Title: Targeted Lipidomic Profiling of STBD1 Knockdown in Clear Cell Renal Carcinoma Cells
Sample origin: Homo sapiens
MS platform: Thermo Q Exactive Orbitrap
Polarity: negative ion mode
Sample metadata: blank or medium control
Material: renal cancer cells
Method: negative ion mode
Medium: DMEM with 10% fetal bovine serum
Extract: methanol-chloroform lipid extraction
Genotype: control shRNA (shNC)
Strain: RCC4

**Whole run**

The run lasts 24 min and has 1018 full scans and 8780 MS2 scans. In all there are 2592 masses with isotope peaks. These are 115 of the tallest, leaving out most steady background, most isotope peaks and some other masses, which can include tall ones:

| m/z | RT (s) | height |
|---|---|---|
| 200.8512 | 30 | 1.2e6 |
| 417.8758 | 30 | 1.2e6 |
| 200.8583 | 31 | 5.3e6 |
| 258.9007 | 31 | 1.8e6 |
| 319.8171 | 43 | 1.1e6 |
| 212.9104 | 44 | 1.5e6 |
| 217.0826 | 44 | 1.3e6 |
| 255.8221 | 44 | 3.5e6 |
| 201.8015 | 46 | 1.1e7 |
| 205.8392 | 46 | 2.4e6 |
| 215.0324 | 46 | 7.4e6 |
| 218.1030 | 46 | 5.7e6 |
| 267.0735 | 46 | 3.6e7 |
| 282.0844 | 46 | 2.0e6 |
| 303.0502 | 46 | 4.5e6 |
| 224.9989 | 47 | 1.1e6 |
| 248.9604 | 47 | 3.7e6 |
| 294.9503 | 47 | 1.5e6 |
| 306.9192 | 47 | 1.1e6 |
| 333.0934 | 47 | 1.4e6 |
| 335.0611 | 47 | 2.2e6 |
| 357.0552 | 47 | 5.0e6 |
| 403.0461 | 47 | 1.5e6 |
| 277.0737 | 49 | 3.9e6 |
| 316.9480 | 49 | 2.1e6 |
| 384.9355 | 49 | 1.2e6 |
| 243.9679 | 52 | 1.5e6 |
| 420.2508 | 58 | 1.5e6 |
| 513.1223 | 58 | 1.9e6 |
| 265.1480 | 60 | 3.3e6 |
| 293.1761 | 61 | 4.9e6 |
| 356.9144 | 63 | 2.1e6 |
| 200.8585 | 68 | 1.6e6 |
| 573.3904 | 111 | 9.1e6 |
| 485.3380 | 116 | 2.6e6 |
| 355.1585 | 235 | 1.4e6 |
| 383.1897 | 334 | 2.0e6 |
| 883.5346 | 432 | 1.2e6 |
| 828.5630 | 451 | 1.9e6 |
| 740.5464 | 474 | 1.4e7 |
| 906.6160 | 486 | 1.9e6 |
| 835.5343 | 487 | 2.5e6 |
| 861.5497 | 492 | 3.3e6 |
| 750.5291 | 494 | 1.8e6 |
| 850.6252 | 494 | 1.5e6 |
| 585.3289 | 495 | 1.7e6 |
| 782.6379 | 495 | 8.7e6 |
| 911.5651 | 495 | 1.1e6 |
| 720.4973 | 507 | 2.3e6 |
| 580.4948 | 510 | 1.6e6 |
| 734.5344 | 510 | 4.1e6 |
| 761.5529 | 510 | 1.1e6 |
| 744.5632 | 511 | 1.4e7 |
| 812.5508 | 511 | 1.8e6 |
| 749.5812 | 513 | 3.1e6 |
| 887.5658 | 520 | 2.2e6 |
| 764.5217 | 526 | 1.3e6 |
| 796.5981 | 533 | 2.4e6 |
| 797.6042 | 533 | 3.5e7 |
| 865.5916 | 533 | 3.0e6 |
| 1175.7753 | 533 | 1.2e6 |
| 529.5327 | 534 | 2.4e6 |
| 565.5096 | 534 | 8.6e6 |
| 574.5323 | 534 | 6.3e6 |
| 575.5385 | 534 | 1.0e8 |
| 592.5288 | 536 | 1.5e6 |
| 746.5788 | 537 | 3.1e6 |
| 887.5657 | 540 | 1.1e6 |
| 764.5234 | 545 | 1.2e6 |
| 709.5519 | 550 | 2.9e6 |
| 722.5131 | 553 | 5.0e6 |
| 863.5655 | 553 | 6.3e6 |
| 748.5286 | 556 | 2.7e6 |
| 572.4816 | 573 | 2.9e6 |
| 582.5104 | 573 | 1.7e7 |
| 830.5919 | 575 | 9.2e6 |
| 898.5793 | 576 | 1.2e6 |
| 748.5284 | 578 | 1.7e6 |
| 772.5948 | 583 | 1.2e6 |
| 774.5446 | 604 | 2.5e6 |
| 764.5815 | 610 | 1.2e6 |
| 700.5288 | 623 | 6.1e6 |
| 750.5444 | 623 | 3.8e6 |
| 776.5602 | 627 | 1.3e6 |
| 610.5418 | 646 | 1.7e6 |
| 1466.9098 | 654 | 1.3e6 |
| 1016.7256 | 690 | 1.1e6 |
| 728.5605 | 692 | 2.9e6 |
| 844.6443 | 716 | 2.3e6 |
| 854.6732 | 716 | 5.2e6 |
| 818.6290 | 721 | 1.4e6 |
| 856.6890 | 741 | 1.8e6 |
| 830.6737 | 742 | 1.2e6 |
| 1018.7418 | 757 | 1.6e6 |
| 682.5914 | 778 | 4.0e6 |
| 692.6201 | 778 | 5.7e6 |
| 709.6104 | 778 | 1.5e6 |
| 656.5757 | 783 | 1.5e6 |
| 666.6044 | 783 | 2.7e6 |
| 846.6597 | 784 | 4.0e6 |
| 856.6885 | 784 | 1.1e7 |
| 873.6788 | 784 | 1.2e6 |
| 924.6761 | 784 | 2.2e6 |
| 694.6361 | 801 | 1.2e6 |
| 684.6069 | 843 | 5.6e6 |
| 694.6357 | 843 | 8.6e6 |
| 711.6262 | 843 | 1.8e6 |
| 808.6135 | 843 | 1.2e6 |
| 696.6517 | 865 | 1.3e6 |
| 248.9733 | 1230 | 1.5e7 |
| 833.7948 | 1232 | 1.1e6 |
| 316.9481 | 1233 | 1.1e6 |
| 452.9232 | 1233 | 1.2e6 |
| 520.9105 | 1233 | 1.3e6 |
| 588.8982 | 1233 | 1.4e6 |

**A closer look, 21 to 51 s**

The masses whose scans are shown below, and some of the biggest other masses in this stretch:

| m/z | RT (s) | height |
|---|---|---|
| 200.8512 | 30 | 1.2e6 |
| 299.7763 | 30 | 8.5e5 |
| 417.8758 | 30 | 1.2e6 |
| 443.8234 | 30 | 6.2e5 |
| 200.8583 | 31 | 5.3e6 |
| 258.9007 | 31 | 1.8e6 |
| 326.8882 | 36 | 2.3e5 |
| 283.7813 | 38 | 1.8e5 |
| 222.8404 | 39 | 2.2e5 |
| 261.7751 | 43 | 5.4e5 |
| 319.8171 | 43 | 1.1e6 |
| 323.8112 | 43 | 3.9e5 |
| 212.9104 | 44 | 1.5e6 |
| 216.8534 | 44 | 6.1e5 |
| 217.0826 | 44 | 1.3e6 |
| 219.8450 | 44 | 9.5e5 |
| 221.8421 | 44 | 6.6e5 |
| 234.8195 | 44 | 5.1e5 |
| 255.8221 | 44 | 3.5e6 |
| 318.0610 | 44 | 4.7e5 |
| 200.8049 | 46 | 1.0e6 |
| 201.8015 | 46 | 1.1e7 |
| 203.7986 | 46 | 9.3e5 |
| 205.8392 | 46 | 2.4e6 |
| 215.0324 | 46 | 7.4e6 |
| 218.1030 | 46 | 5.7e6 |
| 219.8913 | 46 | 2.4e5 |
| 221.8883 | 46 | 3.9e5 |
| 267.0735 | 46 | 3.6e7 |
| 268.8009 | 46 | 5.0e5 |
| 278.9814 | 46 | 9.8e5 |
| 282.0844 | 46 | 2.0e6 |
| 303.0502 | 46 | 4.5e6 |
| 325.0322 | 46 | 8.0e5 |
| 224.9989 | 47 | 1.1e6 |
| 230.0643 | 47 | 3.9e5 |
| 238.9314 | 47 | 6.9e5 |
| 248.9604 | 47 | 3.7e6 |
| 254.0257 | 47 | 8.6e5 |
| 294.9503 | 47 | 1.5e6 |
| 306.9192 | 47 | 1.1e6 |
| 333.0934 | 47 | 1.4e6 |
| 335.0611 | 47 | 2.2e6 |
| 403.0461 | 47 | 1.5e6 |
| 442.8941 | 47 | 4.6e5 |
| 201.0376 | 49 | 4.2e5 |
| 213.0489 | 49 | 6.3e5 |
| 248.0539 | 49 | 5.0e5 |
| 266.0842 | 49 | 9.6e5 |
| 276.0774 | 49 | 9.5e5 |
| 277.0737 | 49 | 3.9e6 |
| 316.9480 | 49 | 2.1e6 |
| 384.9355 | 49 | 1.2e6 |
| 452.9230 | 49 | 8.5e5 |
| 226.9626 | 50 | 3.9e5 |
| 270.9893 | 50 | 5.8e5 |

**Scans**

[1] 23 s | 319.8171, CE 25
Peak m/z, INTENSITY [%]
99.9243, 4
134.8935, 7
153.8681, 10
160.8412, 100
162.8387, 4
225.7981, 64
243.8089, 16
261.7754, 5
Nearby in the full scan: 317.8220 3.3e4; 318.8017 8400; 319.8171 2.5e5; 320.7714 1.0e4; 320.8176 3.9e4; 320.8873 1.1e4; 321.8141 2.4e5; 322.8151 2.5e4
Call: Likely inorganic or metal-containing ion.

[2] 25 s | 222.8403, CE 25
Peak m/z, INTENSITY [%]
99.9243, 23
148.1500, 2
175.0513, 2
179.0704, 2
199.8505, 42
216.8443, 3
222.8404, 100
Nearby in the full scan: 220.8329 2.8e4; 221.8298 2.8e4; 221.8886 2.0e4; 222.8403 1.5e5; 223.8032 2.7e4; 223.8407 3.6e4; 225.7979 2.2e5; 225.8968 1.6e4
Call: Likely inorganic or metal-containing ion.

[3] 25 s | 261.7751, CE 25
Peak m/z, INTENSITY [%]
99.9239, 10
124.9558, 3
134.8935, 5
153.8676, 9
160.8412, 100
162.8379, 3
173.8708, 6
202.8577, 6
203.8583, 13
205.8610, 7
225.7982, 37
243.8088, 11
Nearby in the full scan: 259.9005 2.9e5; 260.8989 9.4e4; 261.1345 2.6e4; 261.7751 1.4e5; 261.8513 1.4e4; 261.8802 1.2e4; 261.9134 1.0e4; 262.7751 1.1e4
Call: Likely inorganic or metal-containing ion.

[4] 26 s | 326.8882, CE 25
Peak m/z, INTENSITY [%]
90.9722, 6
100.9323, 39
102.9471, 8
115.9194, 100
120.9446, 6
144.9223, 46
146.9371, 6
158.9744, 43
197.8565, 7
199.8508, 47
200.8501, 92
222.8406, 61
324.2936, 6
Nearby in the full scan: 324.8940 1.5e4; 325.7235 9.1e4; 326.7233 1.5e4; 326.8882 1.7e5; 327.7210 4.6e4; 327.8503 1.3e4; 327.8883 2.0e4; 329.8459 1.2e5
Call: Likely inorganic or metal-containing ion.

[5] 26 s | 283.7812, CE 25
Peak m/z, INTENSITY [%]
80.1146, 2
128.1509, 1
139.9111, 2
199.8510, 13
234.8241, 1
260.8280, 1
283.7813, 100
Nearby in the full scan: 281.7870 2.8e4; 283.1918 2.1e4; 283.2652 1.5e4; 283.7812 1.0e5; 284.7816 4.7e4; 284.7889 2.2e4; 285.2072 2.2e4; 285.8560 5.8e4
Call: Likely inorganic or metal-containing ion.

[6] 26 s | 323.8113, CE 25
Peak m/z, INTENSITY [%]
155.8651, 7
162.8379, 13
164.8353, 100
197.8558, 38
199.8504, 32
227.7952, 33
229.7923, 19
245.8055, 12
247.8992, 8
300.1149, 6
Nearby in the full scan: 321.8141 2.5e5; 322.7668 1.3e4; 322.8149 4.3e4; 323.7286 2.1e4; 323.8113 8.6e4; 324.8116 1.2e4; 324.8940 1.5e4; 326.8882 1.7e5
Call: Likely inorganic or metal-containing ion.

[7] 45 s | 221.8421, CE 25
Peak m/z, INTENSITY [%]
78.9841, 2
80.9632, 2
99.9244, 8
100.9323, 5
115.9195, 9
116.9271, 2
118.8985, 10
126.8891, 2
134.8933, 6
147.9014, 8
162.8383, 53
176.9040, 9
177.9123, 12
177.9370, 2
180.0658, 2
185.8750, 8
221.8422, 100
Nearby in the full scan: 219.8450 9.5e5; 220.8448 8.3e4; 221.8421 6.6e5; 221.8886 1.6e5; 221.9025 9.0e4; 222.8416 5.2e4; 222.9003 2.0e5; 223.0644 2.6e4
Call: Likely inorganic or metal-containing ion.

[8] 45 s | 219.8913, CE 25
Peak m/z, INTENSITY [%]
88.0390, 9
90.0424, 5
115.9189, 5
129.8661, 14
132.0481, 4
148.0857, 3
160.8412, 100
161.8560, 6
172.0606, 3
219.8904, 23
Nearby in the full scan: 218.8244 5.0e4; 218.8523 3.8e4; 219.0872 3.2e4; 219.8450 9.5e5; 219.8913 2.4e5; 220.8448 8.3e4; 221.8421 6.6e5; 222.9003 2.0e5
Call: Likely inorganic or metal-containing ion. The spectrum may be mixed.

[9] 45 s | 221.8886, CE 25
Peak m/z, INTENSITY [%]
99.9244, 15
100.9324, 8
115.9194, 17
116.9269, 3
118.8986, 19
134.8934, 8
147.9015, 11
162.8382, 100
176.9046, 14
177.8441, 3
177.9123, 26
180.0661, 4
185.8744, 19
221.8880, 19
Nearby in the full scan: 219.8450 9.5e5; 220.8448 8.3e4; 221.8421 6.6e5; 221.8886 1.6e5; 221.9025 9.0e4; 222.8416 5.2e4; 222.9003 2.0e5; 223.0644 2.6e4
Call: Likely inorganic or metal-containing ion. The spectrum may be mixed.

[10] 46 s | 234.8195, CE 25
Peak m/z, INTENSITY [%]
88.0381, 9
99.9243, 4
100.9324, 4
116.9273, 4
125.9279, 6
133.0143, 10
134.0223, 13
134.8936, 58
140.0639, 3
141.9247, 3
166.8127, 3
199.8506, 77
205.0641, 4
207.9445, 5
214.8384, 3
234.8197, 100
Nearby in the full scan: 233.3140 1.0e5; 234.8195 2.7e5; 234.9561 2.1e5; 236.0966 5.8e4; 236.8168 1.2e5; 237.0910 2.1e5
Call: Likely inorganic or metal-containing ion.

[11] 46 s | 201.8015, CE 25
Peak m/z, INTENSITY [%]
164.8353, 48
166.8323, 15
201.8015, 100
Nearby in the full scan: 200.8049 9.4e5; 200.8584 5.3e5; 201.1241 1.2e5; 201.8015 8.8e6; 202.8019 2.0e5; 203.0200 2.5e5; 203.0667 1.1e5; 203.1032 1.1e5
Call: Likely inorganic or metal-containing ion. A better scan would help confirm this.

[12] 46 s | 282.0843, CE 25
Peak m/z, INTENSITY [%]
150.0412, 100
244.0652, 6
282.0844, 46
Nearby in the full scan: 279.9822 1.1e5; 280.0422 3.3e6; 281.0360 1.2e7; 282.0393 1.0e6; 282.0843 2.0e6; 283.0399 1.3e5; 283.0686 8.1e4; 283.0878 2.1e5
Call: The ion is C10H12N5O5-.

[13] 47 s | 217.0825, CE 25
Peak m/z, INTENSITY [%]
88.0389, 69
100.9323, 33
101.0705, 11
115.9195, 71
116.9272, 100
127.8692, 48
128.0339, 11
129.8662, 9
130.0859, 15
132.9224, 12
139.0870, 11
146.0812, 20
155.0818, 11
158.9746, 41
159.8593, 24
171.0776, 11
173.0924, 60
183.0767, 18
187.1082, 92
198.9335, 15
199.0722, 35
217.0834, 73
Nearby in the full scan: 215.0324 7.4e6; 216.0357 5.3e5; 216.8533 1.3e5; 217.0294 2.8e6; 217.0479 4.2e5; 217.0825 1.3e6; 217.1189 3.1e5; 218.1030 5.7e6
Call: Neutral losses: H2O to 199.0722, CO2 to 173.0924, C5H7NO3 to 88.0389. No confident formula. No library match. The spectrum may be mixed.

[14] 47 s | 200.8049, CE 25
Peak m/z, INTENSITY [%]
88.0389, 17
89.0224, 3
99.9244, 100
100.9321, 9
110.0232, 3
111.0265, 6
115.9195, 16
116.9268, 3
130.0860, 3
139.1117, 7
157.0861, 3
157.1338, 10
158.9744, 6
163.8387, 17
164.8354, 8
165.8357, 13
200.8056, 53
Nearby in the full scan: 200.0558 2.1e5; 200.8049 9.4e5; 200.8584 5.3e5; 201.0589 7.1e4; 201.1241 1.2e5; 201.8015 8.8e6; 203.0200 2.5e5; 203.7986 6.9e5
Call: Likely inorganic or metal-containing ion. A better scan would help confirm this.

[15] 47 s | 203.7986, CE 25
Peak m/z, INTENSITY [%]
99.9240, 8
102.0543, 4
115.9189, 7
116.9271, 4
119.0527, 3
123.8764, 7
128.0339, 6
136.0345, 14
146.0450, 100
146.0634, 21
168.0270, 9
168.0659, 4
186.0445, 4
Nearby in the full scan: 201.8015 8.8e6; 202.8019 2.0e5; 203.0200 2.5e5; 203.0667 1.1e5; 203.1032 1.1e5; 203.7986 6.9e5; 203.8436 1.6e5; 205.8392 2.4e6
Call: Likely inorganic or metal-containing ion. A better scan would help confirm this.

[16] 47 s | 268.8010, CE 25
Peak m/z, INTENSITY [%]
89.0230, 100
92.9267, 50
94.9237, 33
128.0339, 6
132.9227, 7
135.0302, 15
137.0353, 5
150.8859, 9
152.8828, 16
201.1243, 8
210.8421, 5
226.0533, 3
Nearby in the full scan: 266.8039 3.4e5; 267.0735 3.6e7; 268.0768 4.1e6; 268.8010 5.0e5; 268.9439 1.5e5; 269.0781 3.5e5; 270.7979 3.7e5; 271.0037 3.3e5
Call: Likely inorganic or metal-containing ion. A better scan would help confirm this. The spectrum may be mixed.

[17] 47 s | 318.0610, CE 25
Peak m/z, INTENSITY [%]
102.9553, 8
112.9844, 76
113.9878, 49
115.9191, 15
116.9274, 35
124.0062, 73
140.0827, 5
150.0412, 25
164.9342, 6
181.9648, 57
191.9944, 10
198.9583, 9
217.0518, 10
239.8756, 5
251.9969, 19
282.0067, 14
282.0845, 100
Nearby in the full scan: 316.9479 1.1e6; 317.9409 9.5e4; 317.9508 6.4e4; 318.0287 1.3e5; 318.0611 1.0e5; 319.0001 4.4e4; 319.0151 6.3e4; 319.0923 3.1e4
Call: Tentatively Guanosine, Nc1nc2c(ncn2C2OC(CO)C(O)C2O)c(=O)[nH]1 (C10H13N5O5, [M+Cl]-). The spectrum may be mixed.

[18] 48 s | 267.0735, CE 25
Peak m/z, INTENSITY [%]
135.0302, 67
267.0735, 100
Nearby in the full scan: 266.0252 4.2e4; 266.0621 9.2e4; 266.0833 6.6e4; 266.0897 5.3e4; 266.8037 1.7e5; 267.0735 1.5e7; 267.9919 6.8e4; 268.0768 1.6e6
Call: Likely Inosine, O=c1nc[nH]c2c1ncn2C1OC(CO)C(O)C1O (C10H12N4O5, [M-H]-). Likely class: Purine nucleosides.
Possible structures for C10H12N4O5 [M-H]- (probability):
  Inosine, O=c1nc[nH]c2c1ncn2C1OC(CO)C(O)C1O, p=0.80
  Allopurinol riboside, OCC1OC(n2ncc3c(O)ncnc32)C(O)C1O, p=0.10
  other, p=0.10
Fragment ions:
  267.0735: C10H11N4O5- precursor
  135.0302: C4H7O5- (C6H4N4 lost)

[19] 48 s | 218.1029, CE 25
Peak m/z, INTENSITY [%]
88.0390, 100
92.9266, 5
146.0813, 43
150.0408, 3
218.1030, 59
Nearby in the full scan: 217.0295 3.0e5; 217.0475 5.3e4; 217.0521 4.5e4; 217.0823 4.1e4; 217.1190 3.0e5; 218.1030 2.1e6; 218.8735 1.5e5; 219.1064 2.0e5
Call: Likely pantothenic acid, CC(C)(CO)C(O)C(=O)NCCC(=O)O (C9H17NO5, [M-H]-).

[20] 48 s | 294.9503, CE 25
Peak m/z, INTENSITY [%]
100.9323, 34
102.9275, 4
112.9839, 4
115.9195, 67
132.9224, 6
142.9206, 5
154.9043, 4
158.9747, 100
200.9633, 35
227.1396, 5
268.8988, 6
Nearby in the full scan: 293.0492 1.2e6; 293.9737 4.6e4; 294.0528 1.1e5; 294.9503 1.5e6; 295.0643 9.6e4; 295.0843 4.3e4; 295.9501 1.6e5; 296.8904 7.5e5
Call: Likely inorganic or metal-containing ion.

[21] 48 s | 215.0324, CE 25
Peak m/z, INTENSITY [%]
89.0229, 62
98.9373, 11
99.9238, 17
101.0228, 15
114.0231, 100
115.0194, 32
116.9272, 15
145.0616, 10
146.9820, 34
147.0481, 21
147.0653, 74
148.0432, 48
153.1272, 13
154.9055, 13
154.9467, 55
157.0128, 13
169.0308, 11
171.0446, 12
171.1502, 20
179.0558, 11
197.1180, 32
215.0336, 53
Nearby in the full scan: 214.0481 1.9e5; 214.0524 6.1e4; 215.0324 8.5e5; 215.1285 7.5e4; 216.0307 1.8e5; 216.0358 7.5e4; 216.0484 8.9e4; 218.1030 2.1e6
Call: Neutral losses: HCl to 179.0558. No confident formula. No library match.

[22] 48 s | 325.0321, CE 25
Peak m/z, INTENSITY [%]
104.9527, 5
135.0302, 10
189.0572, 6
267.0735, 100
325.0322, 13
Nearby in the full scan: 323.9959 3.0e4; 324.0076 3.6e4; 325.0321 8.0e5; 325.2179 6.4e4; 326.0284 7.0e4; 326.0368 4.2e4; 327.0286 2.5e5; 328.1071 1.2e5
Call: The ion is C10H11ClN4NaO5-. Another ion of the same compound would help confirm this.
Fragment ions:
  325.0322: C10H11ClN4NaO5- precursor
  267.0735: C10H11N4O5- (ClNa lost)

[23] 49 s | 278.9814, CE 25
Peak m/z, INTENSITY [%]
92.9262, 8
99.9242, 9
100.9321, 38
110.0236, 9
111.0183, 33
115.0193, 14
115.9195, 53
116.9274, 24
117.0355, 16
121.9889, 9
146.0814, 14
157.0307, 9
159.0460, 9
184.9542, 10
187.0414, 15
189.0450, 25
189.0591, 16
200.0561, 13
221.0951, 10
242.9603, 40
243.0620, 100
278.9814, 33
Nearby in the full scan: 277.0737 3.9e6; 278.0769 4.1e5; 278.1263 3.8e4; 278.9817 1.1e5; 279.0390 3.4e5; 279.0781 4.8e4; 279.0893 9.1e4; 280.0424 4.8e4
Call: Neutral losses: 2 H2O to 242.9603. No confident formula. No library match. The spectrum may be mixed.

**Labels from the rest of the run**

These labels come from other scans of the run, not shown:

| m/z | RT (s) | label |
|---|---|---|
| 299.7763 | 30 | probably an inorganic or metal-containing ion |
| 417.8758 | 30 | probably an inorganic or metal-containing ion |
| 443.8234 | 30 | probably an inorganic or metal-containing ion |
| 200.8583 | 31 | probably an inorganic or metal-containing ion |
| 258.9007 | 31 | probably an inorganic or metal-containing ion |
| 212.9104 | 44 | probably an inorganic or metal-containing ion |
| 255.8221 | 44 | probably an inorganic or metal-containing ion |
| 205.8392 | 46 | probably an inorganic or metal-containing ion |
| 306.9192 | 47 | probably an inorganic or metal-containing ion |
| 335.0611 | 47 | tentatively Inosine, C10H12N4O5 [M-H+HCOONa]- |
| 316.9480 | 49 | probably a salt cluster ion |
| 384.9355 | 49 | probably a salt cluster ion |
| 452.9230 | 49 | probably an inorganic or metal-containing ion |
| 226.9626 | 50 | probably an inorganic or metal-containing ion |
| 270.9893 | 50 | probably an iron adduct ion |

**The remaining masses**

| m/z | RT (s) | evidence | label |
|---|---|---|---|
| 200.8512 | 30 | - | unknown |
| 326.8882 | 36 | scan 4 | probably an inorganic or metal-containing ion |
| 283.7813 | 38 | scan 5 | probably an inorganic or metal-containing ion |
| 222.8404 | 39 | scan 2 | probably an inorganic or metal-containing ion |
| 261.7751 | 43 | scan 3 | probably an inorganic or metal-containing ion |
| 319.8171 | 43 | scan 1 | probably an inorganic or metal-containing ion |
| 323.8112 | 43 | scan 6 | probably an inorganic or metal-containing ion |
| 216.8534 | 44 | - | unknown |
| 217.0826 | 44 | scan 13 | unknown |
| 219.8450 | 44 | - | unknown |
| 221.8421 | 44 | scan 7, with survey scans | probably an isotope peak of 219.8450 |
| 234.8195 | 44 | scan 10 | probably an inorganic or metal-containing ion |
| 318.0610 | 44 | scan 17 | tentatively Guanosine, C10H13N5O5 [M+Cl]- (the spectrum may be mixed) |
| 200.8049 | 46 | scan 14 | probably an inorganic or metal-containing ion |
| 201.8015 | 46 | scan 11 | probably an inorganic or metal-containing ion |
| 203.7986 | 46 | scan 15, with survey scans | probably an isotope peak of 201.8015 |
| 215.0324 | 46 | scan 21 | unknown |
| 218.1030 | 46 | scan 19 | likely pantothenic acid, C9H17NO5 [M-H]- |
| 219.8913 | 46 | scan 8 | probably an inorganic or metal-containing ion |
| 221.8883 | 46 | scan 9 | probably an inorganic or metal-containing ion |
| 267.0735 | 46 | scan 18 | likely Inosine, C10H12N4O5 [M-H]- |
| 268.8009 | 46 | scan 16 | probably an inorganic or metal-containing ion |
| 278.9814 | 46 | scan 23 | unknown |
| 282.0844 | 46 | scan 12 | C10H12N5O5- |
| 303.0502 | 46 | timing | probably [M+Cl]- of the molecule that gives 267.0735 (likely Inosine) |
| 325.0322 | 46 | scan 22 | probably C10H11ClN4NaO5- |
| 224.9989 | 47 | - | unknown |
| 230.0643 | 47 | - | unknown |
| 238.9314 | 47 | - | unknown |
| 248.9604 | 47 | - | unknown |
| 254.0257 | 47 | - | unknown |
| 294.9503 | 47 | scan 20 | probably an inorganic or metal-containing ion |
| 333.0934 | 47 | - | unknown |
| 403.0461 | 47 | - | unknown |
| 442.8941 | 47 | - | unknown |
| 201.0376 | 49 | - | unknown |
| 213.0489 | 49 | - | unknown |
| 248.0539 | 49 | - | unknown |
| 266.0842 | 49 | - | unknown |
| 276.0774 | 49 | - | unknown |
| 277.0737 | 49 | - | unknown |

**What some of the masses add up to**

- At 46 s, 2 masses probably come from one molecule, likely Inosine (C10H12N4O5): 267.0735 [M-H]- and 303.0502 [M+Cl]-.